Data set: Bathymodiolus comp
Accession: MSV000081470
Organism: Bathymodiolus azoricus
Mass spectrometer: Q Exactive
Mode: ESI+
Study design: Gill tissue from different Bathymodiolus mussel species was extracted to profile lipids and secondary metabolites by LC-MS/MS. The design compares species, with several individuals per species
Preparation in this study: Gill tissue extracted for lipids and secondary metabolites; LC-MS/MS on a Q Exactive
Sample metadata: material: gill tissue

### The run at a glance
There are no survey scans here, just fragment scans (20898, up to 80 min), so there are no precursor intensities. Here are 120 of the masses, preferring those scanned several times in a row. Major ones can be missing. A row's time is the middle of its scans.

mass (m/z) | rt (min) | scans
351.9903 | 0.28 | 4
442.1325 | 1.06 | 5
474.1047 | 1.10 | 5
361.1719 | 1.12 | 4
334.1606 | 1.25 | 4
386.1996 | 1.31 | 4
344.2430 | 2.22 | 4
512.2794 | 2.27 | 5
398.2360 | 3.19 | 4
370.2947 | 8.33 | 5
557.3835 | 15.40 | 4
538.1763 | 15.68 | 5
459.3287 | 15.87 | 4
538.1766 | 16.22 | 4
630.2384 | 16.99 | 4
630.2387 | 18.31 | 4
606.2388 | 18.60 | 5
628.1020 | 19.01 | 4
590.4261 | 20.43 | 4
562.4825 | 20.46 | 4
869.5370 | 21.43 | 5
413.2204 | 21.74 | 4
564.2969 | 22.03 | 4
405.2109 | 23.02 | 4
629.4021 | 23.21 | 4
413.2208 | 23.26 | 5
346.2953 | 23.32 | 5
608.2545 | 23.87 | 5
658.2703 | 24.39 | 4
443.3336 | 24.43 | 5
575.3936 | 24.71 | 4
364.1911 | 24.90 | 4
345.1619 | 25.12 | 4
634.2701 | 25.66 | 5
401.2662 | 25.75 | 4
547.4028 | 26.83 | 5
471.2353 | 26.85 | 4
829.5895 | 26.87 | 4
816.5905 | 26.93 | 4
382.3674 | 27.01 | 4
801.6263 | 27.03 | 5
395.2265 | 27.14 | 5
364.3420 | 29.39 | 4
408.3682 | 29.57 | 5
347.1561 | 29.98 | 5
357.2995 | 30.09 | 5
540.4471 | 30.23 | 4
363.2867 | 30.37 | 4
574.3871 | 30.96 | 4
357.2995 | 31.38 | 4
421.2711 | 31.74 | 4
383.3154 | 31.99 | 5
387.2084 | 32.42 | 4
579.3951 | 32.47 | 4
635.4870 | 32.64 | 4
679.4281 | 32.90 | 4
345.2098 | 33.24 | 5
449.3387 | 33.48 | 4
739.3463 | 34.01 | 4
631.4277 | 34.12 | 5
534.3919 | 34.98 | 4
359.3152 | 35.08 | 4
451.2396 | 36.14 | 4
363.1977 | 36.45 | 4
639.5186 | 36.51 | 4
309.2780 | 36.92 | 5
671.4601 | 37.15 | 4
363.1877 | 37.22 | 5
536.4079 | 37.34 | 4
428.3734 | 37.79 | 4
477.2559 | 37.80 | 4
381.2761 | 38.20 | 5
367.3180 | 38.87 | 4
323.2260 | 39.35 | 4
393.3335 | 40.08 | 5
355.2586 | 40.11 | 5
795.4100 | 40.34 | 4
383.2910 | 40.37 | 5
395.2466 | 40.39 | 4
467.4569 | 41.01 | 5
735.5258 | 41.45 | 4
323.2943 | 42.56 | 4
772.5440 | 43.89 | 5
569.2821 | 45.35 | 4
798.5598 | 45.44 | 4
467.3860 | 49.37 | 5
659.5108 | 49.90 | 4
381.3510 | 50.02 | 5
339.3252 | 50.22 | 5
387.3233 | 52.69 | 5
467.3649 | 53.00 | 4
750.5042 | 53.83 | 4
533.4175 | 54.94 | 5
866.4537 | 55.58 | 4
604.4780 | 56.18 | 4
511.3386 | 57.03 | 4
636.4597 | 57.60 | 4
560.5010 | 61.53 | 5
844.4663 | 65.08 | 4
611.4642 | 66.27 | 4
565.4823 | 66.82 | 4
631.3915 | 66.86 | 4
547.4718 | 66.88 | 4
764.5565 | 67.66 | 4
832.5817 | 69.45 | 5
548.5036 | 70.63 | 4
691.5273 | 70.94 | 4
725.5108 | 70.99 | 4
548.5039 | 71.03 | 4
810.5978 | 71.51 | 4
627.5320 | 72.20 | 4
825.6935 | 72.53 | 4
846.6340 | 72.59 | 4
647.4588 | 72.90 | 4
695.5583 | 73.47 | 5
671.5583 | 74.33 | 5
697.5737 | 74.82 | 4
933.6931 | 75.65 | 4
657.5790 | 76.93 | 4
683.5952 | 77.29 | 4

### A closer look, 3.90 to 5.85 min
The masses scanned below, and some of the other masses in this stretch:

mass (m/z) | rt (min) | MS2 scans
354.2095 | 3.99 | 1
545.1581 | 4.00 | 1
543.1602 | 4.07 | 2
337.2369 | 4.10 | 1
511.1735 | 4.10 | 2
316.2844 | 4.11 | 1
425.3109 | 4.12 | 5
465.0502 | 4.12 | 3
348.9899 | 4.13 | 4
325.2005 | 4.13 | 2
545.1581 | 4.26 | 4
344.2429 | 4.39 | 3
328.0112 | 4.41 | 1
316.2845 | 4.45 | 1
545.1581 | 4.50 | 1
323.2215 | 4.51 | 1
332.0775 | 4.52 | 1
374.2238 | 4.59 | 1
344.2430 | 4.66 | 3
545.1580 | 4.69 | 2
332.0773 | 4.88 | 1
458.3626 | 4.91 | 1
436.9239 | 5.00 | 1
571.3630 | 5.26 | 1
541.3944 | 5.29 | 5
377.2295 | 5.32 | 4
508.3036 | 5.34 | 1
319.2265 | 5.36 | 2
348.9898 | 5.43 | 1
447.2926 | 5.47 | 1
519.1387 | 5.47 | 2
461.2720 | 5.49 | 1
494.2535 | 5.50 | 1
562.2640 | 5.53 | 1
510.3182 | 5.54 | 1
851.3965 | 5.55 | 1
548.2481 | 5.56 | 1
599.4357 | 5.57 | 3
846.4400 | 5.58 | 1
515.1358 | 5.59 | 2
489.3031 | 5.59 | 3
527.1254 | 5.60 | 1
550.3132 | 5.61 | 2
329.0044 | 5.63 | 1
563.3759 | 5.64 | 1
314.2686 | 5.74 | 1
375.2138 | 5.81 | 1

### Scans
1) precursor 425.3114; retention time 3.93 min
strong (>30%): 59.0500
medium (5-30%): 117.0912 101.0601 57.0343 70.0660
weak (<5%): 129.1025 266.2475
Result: Likely PPG (7), CC(O)COC(C)COC(C)COC(C)COC(C)COC(C)COC(C)CO (C21H44O8, [M+H]+). Class: Organooxygen compounds.
Candidates for C21H44O8 [M+H]+, with the chance of each:
  PPG (7), CC(O)COC(C)COC(C)COC(C)COC(C)COC(C)COC(C)CO 0.72
  not listed 0.28
Fragment ions:
  57.0343 = C3H5O+
  59.0500 = C3H7O+
  101.0601 = C5H9O2+
  117.0912 = C6H13O2+

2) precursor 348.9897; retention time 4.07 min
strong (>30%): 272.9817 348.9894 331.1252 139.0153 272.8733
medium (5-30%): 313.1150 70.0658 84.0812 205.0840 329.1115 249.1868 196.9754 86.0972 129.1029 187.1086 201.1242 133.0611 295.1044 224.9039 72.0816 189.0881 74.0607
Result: Low-mass fragments fit 129.1029 C6H13N2O+, 86.0972 C5H12N+, 84.0812 C5H10N+, 74.0607 C3H8NO+, 72.0816 C4H10N+, 70.0658 C4H8N+.

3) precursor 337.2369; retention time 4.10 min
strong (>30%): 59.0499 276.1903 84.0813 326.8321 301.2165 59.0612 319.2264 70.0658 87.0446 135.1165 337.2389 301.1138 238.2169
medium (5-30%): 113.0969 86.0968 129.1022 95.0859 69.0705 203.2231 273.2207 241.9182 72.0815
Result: Precursor loses H2O to 319.2264, 2 H2O to 301.2165, CH2O2 + H2O to 273.2207. Low-mass fragments fit 135.1165 C10H15+, 113.0969 C7H13O+, 95.0859 C7H11+, 87.0446 C4H7O2+, 86.0968 C5H12N+, 84.0813 C5H10N+, 72.0815 C4H10N+, 70.0658 C4H8N+, 69.0705 C5H9+, 59.0612 C2H7N2+, 59.0499 C3H7O+.

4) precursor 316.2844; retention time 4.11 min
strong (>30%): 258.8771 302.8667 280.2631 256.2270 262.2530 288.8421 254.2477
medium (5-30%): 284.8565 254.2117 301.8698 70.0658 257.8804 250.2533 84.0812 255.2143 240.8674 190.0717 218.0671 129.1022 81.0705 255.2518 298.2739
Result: Ion C18H38NO3+, likely [M+H]+ of C18H37NO3; structure open.

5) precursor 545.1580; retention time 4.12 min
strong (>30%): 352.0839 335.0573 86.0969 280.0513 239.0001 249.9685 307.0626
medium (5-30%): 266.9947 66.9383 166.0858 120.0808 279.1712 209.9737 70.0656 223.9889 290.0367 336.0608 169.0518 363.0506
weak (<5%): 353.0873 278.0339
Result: Low-mass fragments fit 120.0808 C8H10N+, 86.0969 C5H12N+, 70.0656 C4H8N+.

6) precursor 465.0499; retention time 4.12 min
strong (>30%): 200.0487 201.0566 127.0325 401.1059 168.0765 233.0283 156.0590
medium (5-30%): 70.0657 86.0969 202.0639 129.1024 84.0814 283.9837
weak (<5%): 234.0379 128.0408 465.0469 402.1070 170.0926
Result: Low-mass fragments fit 168.0765 C7H10N3O2+, 129.1024 C6H13N2O+, 86.0969 C5H12N+, 84.0814 C5H10N+, 70.0657 C4H8N+.

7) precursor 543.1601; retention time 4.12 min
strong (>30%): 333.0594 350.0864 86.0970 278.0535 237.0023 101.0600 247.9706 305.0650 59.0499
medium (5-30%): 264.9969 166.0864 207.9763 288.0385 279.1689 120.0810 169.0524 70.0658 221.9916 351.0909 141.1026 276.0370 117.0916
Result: Best ion formula, uncertain: C26H32BrN4O4+.
Fragment ions:
  59.0499 = C3H7O+
  70.0658 = C4H8N+
  86.0970 = C5H12N+
  101.0600 = C5H9O2+
  117.0916 = C6H13O2+
  120.0810 = C8H10N+
  141.1026 = C7H13N2O+
  166.0864 = C9H12NO2+
  169.0524 = C11H7NO+•
  207.9763 = C9H7BrN+
  221.9916 = C10H9BrN+
  237.0023 = C10H10BrN2+
  247.9706 = C11H7BrNO+
  264.9969 = C11H10BrN2O+
  278.0535 = C14H17BrN+
  288.0385 = C15H15BrN+
  305.0650 = C15H18BrN2+
  333.0594 = C16H18BrN2O+
  350.0864 = C16H21BrN3O+

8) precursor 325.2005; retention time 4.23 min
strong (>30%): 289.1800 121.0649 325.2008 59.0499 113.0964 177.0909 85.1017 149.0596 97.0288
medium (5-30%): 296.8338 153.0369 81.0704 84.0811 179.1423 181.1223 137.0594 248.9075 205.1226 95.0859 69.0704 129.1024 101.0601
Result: Precursor loses 2 H2O to 289.1800, C6H10O4 to 179.1423. Low-mass fragments fit 129.1024 C6H13N2O+, 121.0649 C8H9O+, 113.0964 C7H13O+, 101.0601 C5H9O2+, 97.0288 C5H5O2+, 95.0859 C7H11+, 85.1017 C6H13+, 84.0811 C5H10N+, 81.0704 C6H9+, 69.0704 C5H9+, 59.0499 C3H7O+.

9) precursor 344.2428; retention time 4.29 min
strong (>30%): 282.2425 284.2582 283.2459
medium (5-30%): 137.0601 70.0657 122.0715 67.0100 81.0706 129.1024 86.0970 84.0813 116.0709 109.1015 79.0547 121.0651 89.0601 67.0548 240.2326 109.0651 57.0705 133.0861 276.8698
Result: Tentatively N-Myristoyl Aspartic acid, CCCCCCCCCCCCCC(=O)NC(CC(=O)O)C(=O)O or a related isomer (C18H33NO5, [M+H]+).
Candidates for C18H33NO5 [M+H]+, with the chance of each:
  N-Myristoyl Aspartic acid, CCCCCCCCCCCCCC(=O)NC(CC(=O)O)C(=O)O 0.23
  2-[carboxymethyl(tetradecanoyl)amino]acetic acid, CCCCCCCCCCCCCC(=O)N(CC(=O)O)CC(=O)O 0.06
  not listed 0.71
Fragment ions:
  57.0705 = C4H9+
  67.0548 = C5H7+
  70.0657 = C4H8N+
  79.0547 = C6H7+
  81.0706 = C6H9+
  84.0813 = C5H10N+
  86.0970 = C5H12N+
  109.0651 = C7H9O+
  109.1015 = C8H13+
  116.0709 = C5H10NO2+
  121.0651 = C8H9O+
  137.0601 = C8H9O2+
  240.2326 = C15H30NO+
  282.2425 = C17H32NO2+ (loss of CH2O3)

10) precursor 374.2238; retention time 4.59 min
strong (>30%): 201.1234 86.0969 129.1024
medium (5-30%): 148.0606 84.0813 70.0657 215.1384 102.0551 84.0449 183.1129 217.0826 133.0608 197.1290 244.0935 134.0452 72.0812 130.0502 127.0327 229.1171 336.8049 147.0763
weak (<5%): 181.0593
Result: Low-mass fragments fit 147.0763 C5H11N2O3+, 130.0502 C5H8NO3+, 129.1024 C6H13N2O+, 102.0551 C4H8NO2+, 86.0969 C5H12N+, 84.0813 C5H10N+, 84.0449 C4H6NO+, 72.0812 C4H10N+, 70.0657 C4H8N+.

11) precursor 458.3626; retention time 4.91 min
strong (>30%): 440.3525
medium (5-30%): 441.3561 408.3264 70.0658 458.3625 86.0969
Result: Best ion formula, uncertain: C29H48NO3+.
Fragment ions:
  70.0658 = C4H8N+
  86.0969 = C5H12N+
  408.3264 = C28H42NO+
  440.3525 = C29H46NO2+ (loss of H2O)
  458.3625 = C29H48NO3+ (precursor)

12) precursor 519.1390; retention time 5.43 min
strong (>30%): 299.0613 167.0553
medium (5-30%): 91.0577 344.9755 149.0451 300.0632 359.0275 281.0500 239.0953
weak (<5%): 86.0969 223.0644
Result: Likely siloxane background ion.

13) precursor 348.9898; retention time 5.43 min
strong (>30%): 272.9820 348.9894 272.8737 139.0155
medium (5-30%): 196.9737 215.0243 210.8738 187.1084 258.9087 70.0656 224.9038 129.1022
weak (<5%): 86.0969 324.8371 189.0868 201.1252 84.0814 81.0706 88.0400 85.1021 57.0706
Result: [M+Na]+ of C9H18Cl3O4P; probably Tris(1-chloro-2-propyl)phosphate, CC(CCl)OP(=O)(OC(C)CCl)OC(C)CCl or a near isomer.

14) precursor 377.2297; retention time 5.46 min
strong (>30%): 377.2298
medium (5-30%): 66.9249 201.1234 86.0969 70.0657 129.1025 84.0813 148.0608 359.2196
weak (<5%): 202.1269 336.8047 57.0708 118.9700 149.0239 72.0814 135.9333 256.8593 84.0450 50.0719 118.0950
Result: Precursor loses H2O to 359.2196. Low-mass fragments fit 148.0608 C5H10NO4+, 129.1025 C6H13N2O+, 86.0969 C5H12N+, 84.0813 C5H10N+, 84.0450 C4H6NO+, 72.0814 C4H10N+, 70.0657 C4H8N+.

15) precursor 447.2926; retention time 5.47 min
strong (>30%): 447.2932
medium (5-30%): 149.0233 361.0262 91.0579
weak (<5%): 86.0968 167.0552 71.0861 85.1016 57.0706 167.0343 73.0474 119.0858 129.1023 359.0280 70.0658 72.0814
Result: Low-mass fragments fit 129.1023 C6H13N2O+, 119.0858 C9H11+, 86.0968 C5H12N+, 85.1016 C6H13+, 71.0861 C5H11+, 57.0706 C4H9+.

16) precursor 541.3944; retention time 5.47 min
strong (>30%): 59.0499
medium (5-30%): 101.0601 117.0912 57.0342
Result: Likely PPG (9), CC(O)COC(C)COC(C)COC(C)COC(C)COC(C)COC(C)COC(C)COC(C)CO (C27H56O10, [M+H]+). Class: Organooxygen compounds.
Candidates for C27H56O10 [M+H]+, with the chance of each:
  PPG (9), CC(O)COC(C)COC(C)COC(C)COC(C)COC(C)COC(C)COC(C)COC(C)CO 0.71
  not listed 0.29
Fragment ions:
  57.0342 = C3H5O+
  59.0499 = C3H7O+
  101.0601 = C5H9O2+
  117.0912 = C6H13O2+

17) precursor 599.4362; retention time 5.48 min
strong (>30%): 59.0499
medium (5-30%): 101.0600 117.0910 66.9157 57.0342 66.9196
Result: Tentatively CC(O)COC(C)COC(C)COC(C)COC(C)COCC(C)OCC(C)OCC(C)OCC(C)OCC(C)O or a related isomer (C30H62O11, [M+H]+). Class: Organooxygen compounds.
Fragment ions:
  57.0342 = C3H5O+
  59.0499 = C3H7O+
  101.0600 = C5H9O2+
  117.0910 = C6H13O2+

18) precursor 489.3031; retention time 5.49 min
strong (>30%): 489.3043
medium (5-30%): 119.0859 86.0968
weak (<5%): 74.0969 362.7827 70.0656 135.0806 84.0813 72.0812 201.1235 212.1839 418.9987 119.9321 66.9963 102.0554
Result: Low-mass fragments fit 135.0806 C9H11O+, 119.0859 C9H11+, 102.0554 C4H8NO2+, 86.0968 C5H12N+, 84.0813 C5H10N+, 74.0969 C4H12N+, 72.0812 C4H10N+, 70.0656 C4H8N+.

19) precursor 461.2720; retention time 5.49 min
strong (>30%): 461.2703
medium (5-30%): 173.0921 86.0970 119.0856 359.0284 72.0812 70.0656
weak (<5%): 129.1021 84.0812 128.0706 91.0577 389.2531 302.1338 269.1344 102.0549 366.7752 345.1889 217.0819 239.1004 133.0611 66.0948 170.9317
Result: Low-mass fragments fit 173.0921 C7H13N2O3+, 119.0856 C9H11+, 102.0549 C4H8NO2+, 86.0970 C5H12N+, 84.0812 C5H10N+, 72.0812 C4H10N+, 70.0656 C4H8N+.

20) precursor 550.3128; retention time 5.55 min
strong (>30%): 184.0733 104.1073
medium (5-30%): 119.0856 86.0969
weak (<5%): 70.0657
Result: Ion formula C26H49NO9P+; adduct and structure open. Class: Glycerophospholipids.
Fragment ions:
  70.0657 = C4H8N+
  86.0969 = C5H12N+
  104.1073 = C5H14NO+
  119.0856 = C9H11+
  184.0733 = C5H15NO4P+

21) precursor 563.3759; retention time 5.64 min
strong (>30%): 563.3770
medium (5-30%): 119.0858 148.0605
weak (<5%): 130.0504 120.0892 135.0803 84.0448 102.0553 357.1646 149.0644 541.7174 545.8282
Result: Likely PPG (9), CC(O)COC(C)COC(C)COC(C)COC(C)COC(C)COC(C)COC(C)COC(C)CO (C27H56O10, [M+Na]+). Class: Organooxygen compounds. Another ion of the same compound would help confirm this.
Fragment ions:
  119.0858 = C9H11+
  135.0803 = C9H11O+
  563.3770 = C27H56NaO10+ (precursor)

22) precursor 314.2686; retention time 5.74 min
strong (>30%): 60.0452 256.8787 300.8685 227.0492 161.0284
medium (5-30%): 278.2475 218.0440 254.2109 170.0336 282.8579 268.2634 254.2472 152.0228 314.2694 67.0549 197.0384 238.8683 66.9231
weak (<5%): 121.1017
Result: Ion C18H36NO3+, likely [M+H]+ of C18H35NO3; structure open. Some main peaks are unassigned, so the spectrum may be mixed.

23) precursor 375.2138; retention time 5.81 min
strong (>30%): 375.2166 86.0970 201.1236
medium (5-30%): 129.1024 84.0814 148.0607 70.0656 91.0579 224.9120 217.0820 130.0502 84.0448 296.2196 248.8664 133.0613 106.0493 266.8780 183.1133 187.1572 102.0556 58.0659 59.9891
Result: Low-mass fragments fit 130.0502 C5H8NO3+, 129.1024 C6H13N2O+, 102.0556 C4H8NO2+, 86.0970 C5H12N+, 84.0814 C5H10N+, 84.0448 C4H6NO+, 70.0656 C4H8N+, 58.0659 C3H8N+.

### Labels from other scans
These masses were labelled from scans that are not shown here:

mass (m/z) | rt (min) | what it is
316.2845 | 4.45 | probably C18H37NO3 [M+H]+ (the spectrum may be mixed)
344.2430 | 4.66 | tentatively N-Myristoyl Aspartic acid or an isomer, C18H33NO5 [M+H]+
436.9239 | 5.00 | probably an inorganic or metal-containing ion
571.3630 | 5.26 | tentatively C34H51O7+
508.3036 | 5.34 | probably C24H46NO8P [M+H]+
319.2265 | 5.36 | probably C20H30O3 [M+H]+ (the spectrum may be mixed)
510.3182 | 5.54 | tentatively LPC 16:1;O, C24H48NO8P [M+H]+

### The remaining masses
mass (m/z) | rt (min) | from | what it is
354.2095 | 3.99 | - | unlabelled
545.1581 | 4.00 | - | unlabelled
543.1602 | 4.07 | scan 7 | tentatively C26H32BrN4O4+
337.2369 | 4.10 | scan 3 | unlabelled
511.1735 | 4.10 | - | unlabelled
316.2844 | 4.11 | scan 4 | probably C18H37NO3 [M+H]+
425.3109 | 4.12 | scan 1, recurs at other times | likely PPG (7), C21H44O8 [M+H]+, usually a lab contaminant (perhaps background, or a peak's tail)
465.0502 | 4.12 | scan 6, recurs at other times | unlabelled (perhaps background, or a peak's tail)
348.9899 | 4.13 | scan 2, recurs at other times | unlabelled (perhaps background, or a peak's tail)
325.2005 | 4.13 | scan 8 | unlabelled
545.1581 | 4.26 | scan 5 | unlabelled
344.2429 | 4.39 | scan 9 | tentatively N-Myristoyl Aspartic acid or an isomer, C18H33NO5 [M+H]+
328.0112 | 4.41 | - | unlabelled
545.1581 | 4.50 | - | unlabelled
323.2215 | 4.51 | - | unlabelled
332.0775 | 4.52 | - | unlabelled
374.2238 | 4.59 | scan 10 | unlabelled
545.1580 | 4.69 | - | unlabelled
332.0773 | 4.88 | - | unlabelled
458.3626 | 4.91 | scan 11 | tentatively C29H48NO3+
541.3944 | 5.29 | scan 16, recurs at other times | likely PPG (9), C27H56O10 [M+H]+, usually a lab contaminant (perhaps background, or a peak's tail)
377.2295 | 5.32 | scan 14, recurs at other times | unlabelled (perhaps background, or a peak's tail)
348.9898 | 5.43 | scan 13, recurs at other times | likely Tris(1-chloro-2-propyl)phosphate or an isomer, C9H18Cl3O4P [M+Na]+, usually a lab contaminant (perhaps background, or a peak's tail)
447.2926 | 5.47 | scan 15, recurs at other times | unlabelled (perhaps background, or a peak's tail)
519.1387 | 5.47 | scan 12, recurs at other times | probably a siloxane background ion (perhaps background, or a peak's tail)
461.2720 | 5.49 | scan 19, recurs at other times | unlabelled (perhaps background, or a peak's tail)
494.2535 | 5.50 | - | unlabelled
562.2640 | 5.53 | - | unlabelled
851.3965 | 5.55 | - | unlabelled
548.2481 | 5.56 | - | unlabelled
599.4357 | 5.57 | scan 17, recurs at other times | tentatively CC(O)COC(C)COC(C)COC(C)COC(C)COCC(C)OCC(C)OCC(C)OCC(C)OCC(C)O or an isomer, C30H62O11 [M+H]+, usually a lab contaminant (perhaps background, or a peak's tail)
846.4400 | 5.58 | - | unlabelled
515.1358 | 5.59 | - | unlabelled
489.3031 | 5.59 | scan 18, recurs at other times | unlabelled (perhaps background, or a peak's tail)
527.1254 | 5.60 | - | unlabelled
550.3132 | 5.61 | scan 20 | C26H49NO9P+
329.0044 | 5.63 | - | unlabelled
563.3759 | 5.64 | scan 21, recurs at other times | likely PPG (9), C27H56O10 [M+Na]+, usually a lab contaminant (perhaps background, or a peak's tail)
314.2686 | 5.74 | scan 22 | probably C18H35NO3 [M+H]+ (the spectrum may be mixed)
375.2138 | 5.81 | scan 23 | unlabelled